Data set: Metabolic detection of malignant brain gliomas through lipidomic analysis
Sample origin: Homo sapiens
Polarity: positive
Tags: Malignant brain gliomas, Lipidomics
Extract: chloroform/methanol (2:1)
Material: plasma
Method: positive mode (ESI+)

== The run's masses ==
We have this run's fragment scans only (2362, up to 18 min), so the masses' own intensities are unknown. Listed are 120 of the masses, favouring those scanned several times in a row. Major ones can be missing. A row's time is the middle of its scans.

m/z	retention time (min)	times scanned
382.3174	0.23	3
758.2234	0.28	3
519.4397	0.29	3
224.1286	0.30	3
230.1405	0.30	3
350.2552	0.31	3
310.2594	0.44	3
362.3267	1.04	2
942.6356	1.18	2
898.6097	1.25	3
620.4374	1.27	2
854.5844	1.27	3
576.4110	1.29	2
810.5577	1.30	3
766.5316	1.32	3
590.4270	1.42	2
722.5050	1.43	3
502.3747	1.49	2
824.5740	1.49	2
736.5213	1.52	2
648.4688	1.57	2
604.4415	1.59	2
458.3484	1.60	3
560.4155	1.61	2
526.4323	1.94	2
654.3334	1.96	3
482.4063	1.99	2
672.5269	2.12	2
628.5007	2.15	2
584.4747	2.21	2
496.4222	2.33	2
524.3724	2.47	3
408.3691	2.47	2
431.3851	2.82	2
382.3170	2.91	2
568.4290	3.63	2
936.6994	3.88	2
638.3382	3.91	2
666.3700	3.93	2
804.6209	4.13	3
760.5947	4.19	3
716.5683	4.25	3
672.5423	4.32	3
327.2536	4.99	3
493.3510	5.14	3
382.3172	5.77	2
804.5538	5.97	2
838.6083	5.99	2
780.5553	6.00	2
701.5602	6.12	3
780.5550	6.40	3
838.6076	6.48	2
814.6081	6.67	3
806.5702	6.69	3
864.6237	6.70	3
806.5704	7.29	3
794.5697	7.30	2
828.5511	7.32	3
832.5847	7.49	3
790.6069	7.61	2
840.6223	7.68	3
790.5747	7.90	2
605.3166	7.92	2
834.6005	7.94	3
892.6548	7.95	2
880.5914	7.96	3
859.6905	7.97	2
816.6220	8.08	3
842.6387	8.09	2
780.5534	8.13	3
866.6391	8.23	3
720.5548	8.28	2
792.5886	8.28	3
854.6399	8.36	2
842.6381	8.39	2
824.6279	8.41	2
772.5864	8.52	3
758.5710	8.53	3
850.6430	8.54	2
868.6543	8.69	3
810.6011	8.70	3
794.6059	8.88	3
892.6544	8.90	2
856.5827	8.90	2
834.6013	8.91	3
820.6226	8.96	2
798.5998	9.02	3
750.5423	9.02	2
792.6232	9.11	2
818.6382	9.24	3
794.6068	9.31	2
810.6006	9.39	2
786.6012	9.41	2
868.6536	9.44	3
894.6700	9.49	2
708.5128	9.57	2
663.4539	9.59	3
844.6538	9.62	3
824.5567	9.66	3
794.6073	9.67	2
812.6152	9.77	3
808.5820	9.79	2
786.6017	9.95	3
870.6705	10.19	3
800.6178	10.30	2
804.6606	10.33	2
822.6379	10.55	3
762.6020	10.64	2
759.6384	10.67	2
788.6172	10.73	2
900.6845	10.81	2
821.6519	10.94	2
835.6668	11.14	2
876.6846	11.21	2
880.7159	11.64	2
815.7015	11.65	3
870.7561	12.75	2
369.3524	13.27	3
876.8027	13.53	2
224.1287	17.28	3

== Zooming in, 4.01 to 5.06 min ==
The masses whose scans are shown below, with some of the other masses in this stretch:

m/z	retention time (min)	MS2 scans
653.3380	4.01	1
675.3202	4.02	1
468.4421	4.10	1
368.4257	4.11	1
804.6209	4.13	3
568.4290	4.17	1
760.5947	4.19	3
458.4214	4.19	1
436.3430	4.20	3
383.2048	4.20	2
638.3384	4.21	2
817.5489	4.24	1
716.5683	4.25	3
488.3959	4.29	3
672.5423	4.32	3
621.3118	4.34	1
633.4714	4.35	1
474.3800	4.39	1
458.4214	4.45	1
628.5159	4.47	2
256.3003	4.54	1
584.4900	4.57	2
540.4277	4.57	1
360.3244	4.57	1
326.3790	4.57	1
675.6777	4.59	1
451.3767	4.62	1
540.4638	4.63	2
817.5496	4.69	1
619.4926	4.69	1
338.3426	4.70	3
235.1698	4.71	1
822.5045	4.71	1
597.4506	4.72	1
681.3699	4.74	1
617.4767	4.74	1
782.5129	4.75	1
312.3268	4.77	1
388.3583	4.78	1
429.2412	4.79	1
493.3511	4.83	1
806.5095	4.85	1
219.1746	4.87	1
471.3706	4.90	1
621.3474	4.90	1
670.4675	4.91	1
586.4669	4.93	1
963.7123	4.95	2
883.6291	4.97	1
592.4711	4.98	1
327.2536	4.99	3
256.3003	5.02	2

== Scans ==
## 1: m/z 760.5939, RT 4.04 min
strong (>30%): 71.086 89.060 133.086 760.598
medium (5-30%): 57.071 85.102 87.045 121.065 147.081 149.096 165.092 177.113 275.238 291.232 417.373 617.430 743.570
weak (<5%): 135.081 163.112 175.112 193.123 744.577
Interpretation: Ion C42H82NO10+, likely [M+NH4]+ of C42H78O10; structure open. (p = 0.95). Likely class: Phenol ethers.
Fragment ions: 57.071 C4H9+; 71.086 C5H11+; 85.102 C6H13+; 87.045 C4H7O2+; 121.065 C8H9O+; 135.081 C9H11O+; 147.081 C10H11O+; 149.096 C10H13O+; 163.112 C11H15O+; 165.092 C10H13O2+; 175.112 C12H15O+; 193.123 C12H17O2+; 275.238 C19H31O+; 291.232 C19H31O2+; 417.373 C28H49O2+; 617.430 C33H61O10+; 743.570 C42H79O10+ loss of NH3; 760.598 precursor
Chance of each structure for C42H78O10 [M+NH4]+: CCCCCCCCCCCCCCCCCCc1ccc(OCCOCCOCCOCCOCCOCCOCCOCCOCCO)cc1: 12%; CCCCCCCCCc1cccc(CCCCCCCCC)c1OCCOCCOCCOCCOCCOCCOCCOCCOCCO: 7%; CCCCCCCCCc1ccc(OCCOCCOCCOCCOCCOCCOCCOCCOCCO)c(CCCCCCCCC)c1: 6%; other: 75%

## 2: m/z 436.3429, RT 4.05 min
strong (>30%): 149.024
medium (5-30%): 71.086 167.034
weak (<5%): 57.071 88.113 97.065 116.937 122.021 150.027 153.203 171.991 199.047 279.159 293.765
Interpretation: Ion C26H46NO4+, likely [M+NH4]+ of C26H42O4; structure open. (p = 0.92). Likely class: Benzene and substituted derivatives.
Fragment ions: 71.086 C5H11+; 149.024 C8H5O3+; 167.034 C8H7O4+
Chance of each structure for C26H42O4 [M+NH4]+: Dinonyl phthalate, CCCCCCCCCOC(=O)c1ccccc1C(=O)OCCCCCCCCC: 11%; Octyl decyl phthalate, CCCCCCCCCCOC(=O)c1ccccc1C(=O)OCCCCCCCC: 5%; 1-O-heptyl 2-O-undecyl benzene-1,2-dicarboxylate, CCCCCCCCCCCOC(=O)c1ccccc1C(=O)OCCCCCCC: 4%; bis(2-ethylheptyl) benzene-1,2-dicarboxylate, CCCCCC(CC)COC(=O)c1ccccc1C(=O)OCC(CC)CCCCC: 3%; other: 77%

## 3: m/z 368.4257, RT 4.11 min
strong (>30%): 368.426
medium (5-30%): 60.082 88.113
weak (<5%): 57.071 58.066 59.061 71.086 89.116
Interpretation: The ion is C25H54N+. (p = 0.95). Likely class: Organonitrogen compounds.
Fragment ions: 57.071 C4H9+; 58.066 C3H8N+; 60.082 C3H10N+; 71.086 C5H11+; 88.113 C5H14N+; 368.426 precursor

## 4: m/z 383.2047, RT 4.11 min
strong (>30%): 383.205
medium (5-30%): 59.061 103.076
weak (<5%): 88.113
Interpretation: Best ion formula, uncertain: C18H32NaO7+. This scan alone may not settle the call.

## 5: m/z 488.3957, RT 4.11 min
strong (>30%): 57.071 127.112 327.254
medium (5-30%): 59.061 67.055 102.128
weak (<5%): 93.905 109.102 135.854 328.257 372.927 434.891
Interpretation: Best ion formula, uncertain: C27H54NO6+.
Fragment ions: 57.071 C4H9+; 67.055 C5H7+; 109.102 C8H13+; 127.112 C8H15O+; 327.254 C19H35O4+

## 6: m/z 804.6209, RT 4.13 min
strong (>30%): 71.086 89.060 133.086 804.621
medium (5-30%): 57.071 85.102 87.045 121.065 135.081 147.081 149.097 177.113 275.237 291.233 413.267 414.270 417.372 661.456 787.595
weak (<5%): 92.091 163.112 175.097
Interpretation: Ion C44H86NO11+, likely [M+NH4]+ of C44H82O11; structure open. (p = 0.93). Likely class: Phenol ethers.
Fragment ions: 57.071 C4H9+; 71.086 C5H11+; 85.102 C6H13+; 87.045 C4H7O2+; 121.065 C8H9O+; 135.081 C9H11O+; 147.081 C10H11O+; 149.097 C10H13O+; 275.237 C19H31O+; 291.233 C19H31O2+; 661.456 C35H65O11+; 787.595 C44H83O11+ loss of NH3; 804.621 precursor
Chance of each structure for C44H82O11 [M+NH4]+: CCCCCCCCCCCCCCCCCCc1ccc(OCCOCCOCCOCCOCCOCCOCCOCCOCCOCCO)cc1: 44%; other: 56%

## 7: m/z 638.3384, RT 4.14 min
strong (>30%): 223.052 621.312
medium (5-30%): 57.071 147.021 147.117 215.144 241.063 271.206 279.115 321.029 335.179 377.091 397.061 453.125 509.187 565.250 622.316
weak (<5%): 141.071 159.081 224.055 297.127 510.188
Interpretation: [M+NH4]+ of C33H50O7P2; best candidate, uncertain: CC(C)(C)c1ccc(OP2OCC3(CO2)COP(=O)(Oc2ccc(C(C)(C)C)cc2C(C)(C)C)OC3)c(C(C)(C)C)c1. (p = 0.55).
Fragment ions: 57.071 C4H9+; 147.021 C5H8O3P+; 147.117 C11H15+; 159.081 C11H11O+; 215.144 C15H19O+; 223.052 C11H12O3P+; 241.063 C11H14O4P+; 279.115 C15H20O3P+; 297.127 C15H22O4P+; 321.029 C11H15O7P2+; 335.179 C19H28O3P+; 397.061 C17H19O7P2+; 453.125 C21H27O7P2+; 509.187 C25H35O7P2+; 565.250 C29H43O7P2+ loss of C4H11N; 621.312 C33H51O7P2+ loss of NH3
Chance of each structure for C33H50O7P2 [M+NH4]+: CC(C)(C)c1ccc(OP2OCC3(CO2)COP(=O)(Oc2ccc(C(C)(C)C)cc2C(C)(C)C)OC3)c(C(C)(C)C)c1: 55%; other: 45%

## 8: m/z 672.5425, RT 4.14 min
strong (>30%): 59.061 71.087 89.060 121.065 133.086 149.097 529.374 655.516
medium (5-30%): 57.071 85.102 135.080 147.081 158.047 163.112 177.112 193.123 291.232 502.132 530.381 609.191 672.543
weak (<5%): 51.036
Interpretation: [M+NH4]+ of C38H70O8; a weak lead is CCCCCCCCCCCCCCCCCCc1ccc(OCCOCCOCCOCCOCCOCCOCCO)cc1 or something close to it. (p = 0.52).
Fragment ions: 57.071 C4H9+; 71.087 C5H11+; 85.102 C6H13+; 121.065 C8H9O+; 135.080 C9H11O+; 147.081 C10H11O+; 149.097 C10H13O+; 163.112 C11H15O+; 193.123 C12H17O2+; 291.232 C19H31O2+; 655.516 C38H71O8+ loss of NH3; 672.543 precursor
Chance of each structure for C38H70O8 [M+NH4]+: CCCCCCCCCCCCCCCCCCc1ccc(OCCOCCOCCOCCOCCOCCOCCO)cc1: 8%; CCCCCCCCCOCCOCCOCCOCCOCCOCCOCCOc1ccc(CCCCCCCCC)cc1 (in silico): 3%; other: 89%

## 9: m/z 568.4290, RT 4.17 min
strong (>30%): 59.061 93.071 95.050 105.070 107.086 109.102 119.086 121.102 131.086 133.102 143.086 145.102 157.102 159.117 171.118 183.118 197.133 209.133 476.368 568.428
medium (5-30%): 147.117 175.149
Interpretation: Fragments with one fitting formula: 171.118 C13H15+, 159.117 C12H15+, 157.102 C12H13+, 147.117 C11H15+, 145.102 C11H13+, 143.086 C11H11+, 133.102 C10H13+, 131.086 C10H11+, 121.102 C9H13+, 119.086 C9H11+, 109.102 C8H13+, 107.086 C8H11+, 105.070 C8H9+, 95.050 C6H7O+, 93.071 C7H9+, 59.061 C2H7N2+. Formula candidates: C36H59NO2P+, score 0.12. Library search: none.

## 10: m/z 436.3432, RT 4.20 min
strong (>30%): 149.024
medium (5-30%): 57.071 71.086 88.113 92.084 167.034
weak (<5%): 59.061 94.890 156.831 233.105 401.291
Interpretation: Ion C26H46NO4+, likely [M+NH4]+ of C26H42O4; structure open. (p = 0.91). Likely class: Benzene and substituted derivatives.
Fragment ions: 57.071 C4H9+; 71.086 C5H11+; 149.024 C8H5O3+; 167.034 C8H7O4+
Chance of each structure for C26H42O4 [M+NH4]+: Dinonyl phthalate, CCCCCCCCCOC(=O)c1ccccc1C(=O)OCCCCCCCCC: 11%; Octyl decyl phthalate, CCCCCCCCCCOC(=O)c1ccccc1C(=O)OCCCCCCCC: 5%; 1-O-heptyl 2-O-undecyl benzene-1,2-dicarboxylate, CCCCCCCCCCCOC(=O)c1ccccc1C(=O)OCCCCCCC: 4%; bis(2-ethylheptyl) benzene-1,2-dicarboxylate, CCCCCC(CC)COC(=O)c1ccccc1C(=O)OCC(CC)CCCCC: 3%; other: 77%

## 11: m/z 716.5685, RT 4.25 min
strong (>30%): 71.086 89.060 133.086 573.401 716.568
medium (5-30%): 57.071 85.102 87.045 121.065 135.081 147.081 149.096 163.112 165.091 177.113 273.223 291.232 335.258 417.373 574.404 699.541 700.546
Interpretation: The ion is C40H78NO9+. (p = 0.93). Likely class: Phenol ethers.
Fragment ions: 57.071 C4H9+; 71.086 C5H11+; 85.102 C6H13+; 87.045 C4H7O2+; 121.065 C8H9O+; 135.081 C9H11O+; 147.081 C10H11O+; 149.096 C10H13O+; 163.112 C11H15O+; 165.091 C10H13O2+; 273.223 C19H29O+; 291.232 C19H31O2+; 573.401 C31H57O9+; 699.541 C40H75O9+ loss of NH3; 716.568 precursor

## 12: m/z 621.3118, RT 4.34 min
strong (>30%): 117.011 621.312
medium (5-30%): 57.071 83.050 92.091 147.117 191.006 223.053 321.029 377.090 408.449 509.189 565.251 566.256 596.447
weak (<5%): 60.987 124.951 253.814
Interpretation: Best ion formula, uncertain: C33H51O7P2+. (p = 0.72).
Fragment ions: 57.071 C4H9+; 83.050 C5H7O+; 147.117 C11H15+; 223.053 C11H12O3P+; 321.029 C11H15O7P2+; 509.189 C25H35O7P2+; 565.251 C29H43O7P2+ loss of C4H8; 621.312 precursor
Chance of each structure for C33H50O7P2 [M+H]+: CC(C)(C)c1ccc(OP2OCC3(CO2)COP(=O)(Oc2ccc(C(C)(C)C)cc2C(C)(C)C)OC3)c(C(C)(C)C)c1: 38%; CC(C)(C)c1ccc(OP2(=O)OCC3(CO2)COP(=O)(c2ccc(C(C)(C)C)cc2C(C)(C)C)OC3)c(C(C)(C)C)c1 (in silico): 5%; other: 57%

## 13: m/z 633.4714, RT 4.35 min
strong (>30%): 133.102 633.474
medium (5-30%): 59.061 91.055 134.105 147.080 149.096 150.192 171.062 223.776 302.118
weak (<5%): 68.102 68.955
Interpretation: Ion C36H66NaO7+, likely [M+Na]+ of C36H66O7; structure open. This ion alone may not settle the call. (p = 0.92).
Fragment ions: 91.055 C7H7+; 133.102 C10H13+; 149.096 C8H14NaO+; 633.474 precursor

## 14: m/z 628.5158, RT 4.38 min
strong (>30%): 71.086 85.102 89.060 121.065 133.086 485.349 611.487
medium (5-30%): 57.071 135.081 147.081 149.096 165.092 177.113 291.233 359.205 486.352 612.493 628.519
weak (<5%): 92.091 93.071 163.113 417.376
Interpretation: Ion C36H70NO7+, likely [M+NH4]+ of C36H66O7; structure open. (p = 0.99).
Fragment ions: 57.071 C4H9+; 71.086 C5H11+; 85.102 C6H13+; 121.065 C8H9O+; 135.081 C9H11O+; 147.081 C10H11O+; 149.096 C10H13O+; 163.113 C11H15O+; 165.092 C10H13O2+; 291.233 C19H31O2+; 485.349 C27H49O7+; 628.519 precursor
Chance of each structure for C36H66O7 [M+NH4]+: CCCCCCCCCOCCOCCOCCOCCOCCOCCOc1ccc(CCCCCCCCC)cc1 (in silico): 9%; CCCCCCCCCCCCCCCCCCc1ccc(OCCOCCOCCOCCOCCOCCO)cc1: 7%; other: 84%

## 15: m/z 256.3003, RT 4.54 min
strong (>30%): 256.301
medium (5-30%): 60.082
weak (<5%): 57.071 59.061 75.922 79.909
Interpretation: The ion is C17H38N+. (p = 1.00). Likely class: Organonitrogen compounds.
Fragment ions: 57.071 C4H9+; 60.082 C3H10N+; 256.301 precursor

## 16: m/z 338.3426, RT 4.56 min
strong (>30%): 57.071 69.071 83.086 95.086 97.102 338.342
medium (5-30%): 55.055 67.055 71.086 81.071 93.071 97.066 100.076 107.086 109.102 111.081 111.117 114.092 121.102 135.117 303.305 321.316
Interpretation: The ion is C22H44NO+. (p = 1.00). Likely class: Fatty Acyls. Possibly formed in the source.
Fragment ions: 55.055 C4H7+; 57.071 C4H9+; 67.055 C5H7+; 69.071 C5H9+; 71.086 C5H11+; 81.071 C6H9+; 83.086 C6H11+; 93.071 C7H9+; 95.086 C7H11+; 97.066 C6H9O+; 97.102 C7H13+; 100.076 C5H10NO+; 107.086 C8H11+; 109.102 C8H13+; 111.081 C7H11O+; 111.117 C8H15+; 114.092 C6H12NO+; 121.102 C9H13+; 135.117 C10H15+; 321.316 C22H41O+ loss of NH3; 338.342 precursor

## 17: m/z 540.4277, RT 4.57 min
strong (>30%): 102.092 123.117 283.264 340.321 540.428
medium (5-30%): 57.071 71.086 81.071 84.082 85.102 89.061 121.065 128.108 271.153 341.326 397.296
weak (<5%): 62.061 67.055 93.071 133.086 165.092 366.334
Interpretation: Ion C31H58NO6+, likely [M+H]+ of C31H57NO6; structure open. (p = 0.92). Likely class: Fatty Acyls.
Fragment ions: 57.071 C4H9+; 71.086 C5H11+; 81.071 C6H9+; 84.082 C5H10N+; 85.102 C6H13+; 102.092 C5H12NO+; 121.065 C8H9O+; 123.117 C9H15+; 128.108 C7H14NO+; 165.092 C10H13O2+; 283.264 C18H35O2+; 340.321 C21H42NO2+; 397.296 C23H41O5+; 540.428 precursor
Chance of each structure for C31H57NO6 [M+H]+: CCCCCCCCCCCCCCCC(=O)OCCN1C(C)(C)CC(OC(=O)CCC(=O)O)CC1(C)C (in silico): 23%; other: 77%

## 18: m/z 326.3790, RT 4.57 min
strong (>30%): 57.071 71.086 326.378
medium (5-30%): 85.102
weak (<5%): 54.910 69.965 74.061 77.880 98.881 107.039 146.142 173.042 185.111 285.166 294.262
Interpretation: The ion is C22H48N+. (p = 0.97). Likely class: Organonitrogen compounds. This scan alone may not settle the call.
Fragment ions: 57.071 C4H9+; 71.086 C5H11+; 85.102 C6H13+; 326.378 precursor

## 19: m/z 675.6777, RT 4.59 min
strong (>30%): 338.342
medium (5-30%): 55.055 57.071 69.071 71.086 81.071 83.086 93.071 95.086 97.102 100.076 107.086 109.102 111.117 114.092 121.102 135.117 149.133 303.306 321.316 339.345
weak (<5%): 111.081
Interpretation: The ion is C44H87N2O2+. (p = 0.99). Likely class: Fatty Acyls.
Fragment ions: 55.055 C4H7+; 57.071 C4H9+; 69.071 C5H9+; 71.086 C5H11+; 81.071 C6H9+; 83.086 C6H11+; 93.071 C7H9+; 95.086 C7H11+; 97.102 C7H13+; 100.076 C5H10NO+; 107.086 C8H11+; 109.102 C8H13+; 111.081 C7H11O+; 111.117 C8H15+; 114.092 C6H12NO+; 121.102 C9H13+; 135.117 C10H15+; 149.133 C11H17+; 303.306 C22H39+; 321.316 C22H41O+; 338.342 C22H44NO+

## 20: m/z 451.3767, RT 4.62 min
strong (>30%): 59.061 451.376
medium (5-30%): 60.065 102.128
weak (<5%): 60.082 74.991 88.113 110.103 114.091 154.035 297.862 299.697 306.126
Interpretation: Fragments with one fitting formula: 102.128 C6H16N+, 59.061 C2H7N2+. No confident formula. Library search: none.

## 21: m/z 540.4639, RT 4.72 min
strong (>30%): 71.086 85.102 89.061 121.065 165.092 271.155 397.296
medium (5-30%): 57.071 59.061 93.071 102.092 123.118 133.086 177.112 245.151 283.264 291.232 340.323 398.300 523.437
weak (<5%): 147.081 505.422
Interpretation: Ion C32H62NO5+, likely [M+NH4]+ of C32H58O5; structure open. (p = 0.99).
Fragment ions: 57.071 C4H9+; 71.086 C5H11+; 85.102 C6H13+; 93.071 C7H9+; 121.065 C8H9O+; 123.118 C9H15+; 147.081 C10H11O+; 165.092 C10H13O2+; 271.155 C14H23O5+; 283.264 C18H35O2+; 291.232 C19H31O2+; 340.323 C21H42NO2+; 397.296 C23H41O5+; 523.437 C32H59O5+ loss of NH3

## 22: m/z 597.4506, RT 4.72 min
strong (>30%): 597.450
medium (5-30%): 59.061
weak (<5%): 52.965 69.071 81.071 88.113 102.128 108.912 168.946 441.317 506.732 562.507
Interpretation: Fragments with one fitting formula: 102.128 C6H16N+, 88.113 C5H14N+, 81.071 C6H9+, 69.071 C5H9+, 59.061 C2H7N2+. No confident formula. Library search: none.

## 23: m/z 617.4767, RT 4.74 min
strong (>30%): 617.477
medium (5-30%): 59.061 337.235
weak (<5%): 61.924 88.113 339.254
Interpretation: Best ion formula, uncertain: C36H66NaO6+. This ion alone may not settle the call.

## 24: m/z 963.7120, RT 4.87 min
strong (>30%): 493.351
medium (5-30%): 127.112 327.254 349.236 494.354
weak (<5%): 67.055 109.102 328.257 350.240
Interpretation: The ion is C54H100NaO12+. (p = 0.99). Likely class: Glycerolipids.
Fragment ions: 127.112 C8H15O+; 349.236 C19H34NaO4+

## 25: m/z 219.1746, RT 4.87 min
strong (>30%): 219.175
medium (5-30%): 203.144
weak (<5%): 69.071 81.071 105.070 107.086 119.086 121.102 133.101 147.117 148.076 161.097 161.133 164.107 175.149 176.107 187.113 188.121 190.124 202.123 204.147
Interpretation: The ion is C15H23O+. (p = 1.00).
Fragment ions: 119.086 C9H11+; 121.102 C9H13+ loss of C6H10O; 133.101 C10H13+ loss of C5H10O; 161.133 C12H17+ loss of C3H6O; 175.149 C13H19+ loss of C2H4O; 203.144 C14H19O+ loss of CH4; 219.175 precursor

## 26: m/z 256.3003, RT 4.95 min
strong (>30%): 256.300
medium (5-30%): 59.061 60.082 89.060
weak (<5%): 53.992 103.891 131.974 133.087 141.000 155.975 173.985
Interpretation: [M]+ of C17H38N; a weak lead is Trimethyltetradecylammonium, CCCCCCCCCCCCCC[N+](C)(C)C or something close to it.

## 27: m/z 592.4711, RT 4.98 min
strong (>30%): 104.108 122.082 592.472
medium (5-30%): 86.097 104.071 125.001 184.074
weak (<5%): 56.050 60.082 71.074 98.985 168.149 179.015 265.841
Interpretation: Lipid LPC O-24:1 (C32H66NO6P, [M+H]+); chains and positions are not fixed. (p = 0.92).
Fragment ions: 60.082 C3H10N+; 86.097 C5H12N+; 104.071 C4H10NO2+; 104.108 C5H14NO+; 122.082 C4H12NO3+; 125.001 C2H6O4P+; 184.074 C5H15NO4P+; 592.472 precursor

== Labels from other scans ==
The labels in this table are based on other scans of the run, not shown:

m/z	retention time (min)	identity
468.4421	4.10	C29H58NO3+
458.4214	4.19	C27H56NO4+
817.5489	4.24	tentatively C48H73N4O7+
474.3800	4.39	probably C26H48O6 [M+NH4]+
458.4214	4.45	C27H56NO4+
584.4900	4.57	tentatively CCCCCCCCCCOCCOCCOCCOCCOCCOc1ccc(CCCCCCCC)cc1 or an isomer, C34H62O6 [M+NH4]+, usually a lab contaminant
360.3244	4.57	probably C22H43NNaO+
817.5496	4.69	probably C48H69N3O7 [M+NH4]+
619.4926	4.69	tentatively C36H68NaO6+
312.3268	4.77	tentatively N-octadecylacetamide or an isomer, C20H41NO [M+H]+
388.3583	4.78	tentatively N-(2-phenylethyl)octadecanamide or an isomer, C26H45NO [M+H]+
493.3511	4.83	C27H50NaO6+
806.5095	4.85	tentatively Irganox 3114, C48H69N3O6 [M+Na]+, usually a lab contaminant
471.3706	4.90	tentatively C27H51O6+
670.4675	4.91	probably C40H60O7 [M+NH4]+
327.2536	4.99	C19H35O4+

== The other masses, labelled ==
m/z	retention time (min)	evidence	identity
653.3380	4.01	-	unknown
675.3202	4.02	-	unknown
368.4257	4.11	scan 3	C25H54N+
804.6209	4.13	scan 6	probably C44H82O11 [M+NH4]+, in a PEG-type series, so probably a contaminant
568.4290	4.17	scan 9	unknown
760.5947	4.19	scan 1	probably C42H78O10 [M+NH4]+, in a PEG-type series, so probably a contaminant
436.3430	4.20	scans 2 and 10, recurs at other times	probably C26H42O4 [M+NH4]+ (perhaps background, or a peak's tail)
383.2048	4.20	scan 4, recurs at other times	tentatively C18H32NaO7+ (perhaps background, or a peak's tail)
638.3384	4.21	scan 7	tentatively CC(C)(C)c1ccc(OP2OCC3(CO2)COP(=O)(Oc2ccc(C(C)(C)C)cc2C(C)(C)C)OC3)c(C(C)(C)C)c1, C33H50O7P2 [M+NH4]+, usually a lab contaminant
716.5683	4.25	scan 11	C40H78NO9+, in a PEG-type series, so probably a contaminant
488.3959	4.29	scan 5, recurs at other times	tentatively C27H54NO6+ (perhaps background, or a peak's tail)
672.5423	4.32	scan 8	tentatively CCCCCCCCCCCCCCCCCCc1ccc(OCCOCCOCCOCCOCCOCCOCCO)cc1 or an isomer, C38H70O8 [M+NH4]+, usually a lab contaminant
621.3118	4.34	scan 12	tentatively C33H51O7P2+
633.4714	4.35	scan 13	probably C36H66O7 [M+Na]+
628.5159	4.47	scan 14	probably C36H66O7 [M+NH4]+, in a PEG-type series, so probably a contaminant
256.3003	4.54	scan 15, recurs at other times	C17H38N+ (perhaps background, or a peak's tail)
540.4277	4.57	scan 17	probably C31H57NO6 [M+H]+
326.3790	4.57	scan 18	probably C22H48N+
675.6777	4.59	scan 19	C44H87N2O2+
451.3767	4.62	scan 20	unknown
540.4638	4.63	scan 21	probably C32H58O5 [M+NH4]+, in a PEG-type series, so probably a contaminant
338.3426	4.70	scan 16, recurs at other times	C22H44NO+ (perhaps background, or a peak's tail)
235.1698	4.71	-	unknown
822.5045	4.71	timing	probably [M+Na]+ of the molecule that gives 817.5496 (C48H69N3O7)
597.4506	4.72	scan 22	unknown
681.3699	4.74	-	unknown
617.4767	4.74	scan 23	tentatively C36H66NaO6+
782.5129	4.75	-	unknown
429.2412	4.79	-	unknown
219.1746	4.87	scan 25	C15H23O+
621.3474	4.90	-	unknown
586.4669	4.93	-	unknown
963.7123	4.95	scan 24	C54H100NaO12+
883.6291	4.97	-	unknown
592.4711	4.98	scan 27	LPC O-24:1, C32H66NO6P [M+H]+
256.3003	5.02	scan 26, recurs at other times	tentatively Trimethyltetradecylammonium or an isomer, C17H38N [M]+, usually a lab contaminant (perhaps background, or a peak's tail)

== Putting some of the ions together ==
- At 4.69 min, 2 masses probably come from one molecule, C48H69N3O7: 817.5496 [M+NH4]+ and 822.5045 [M+Na]+.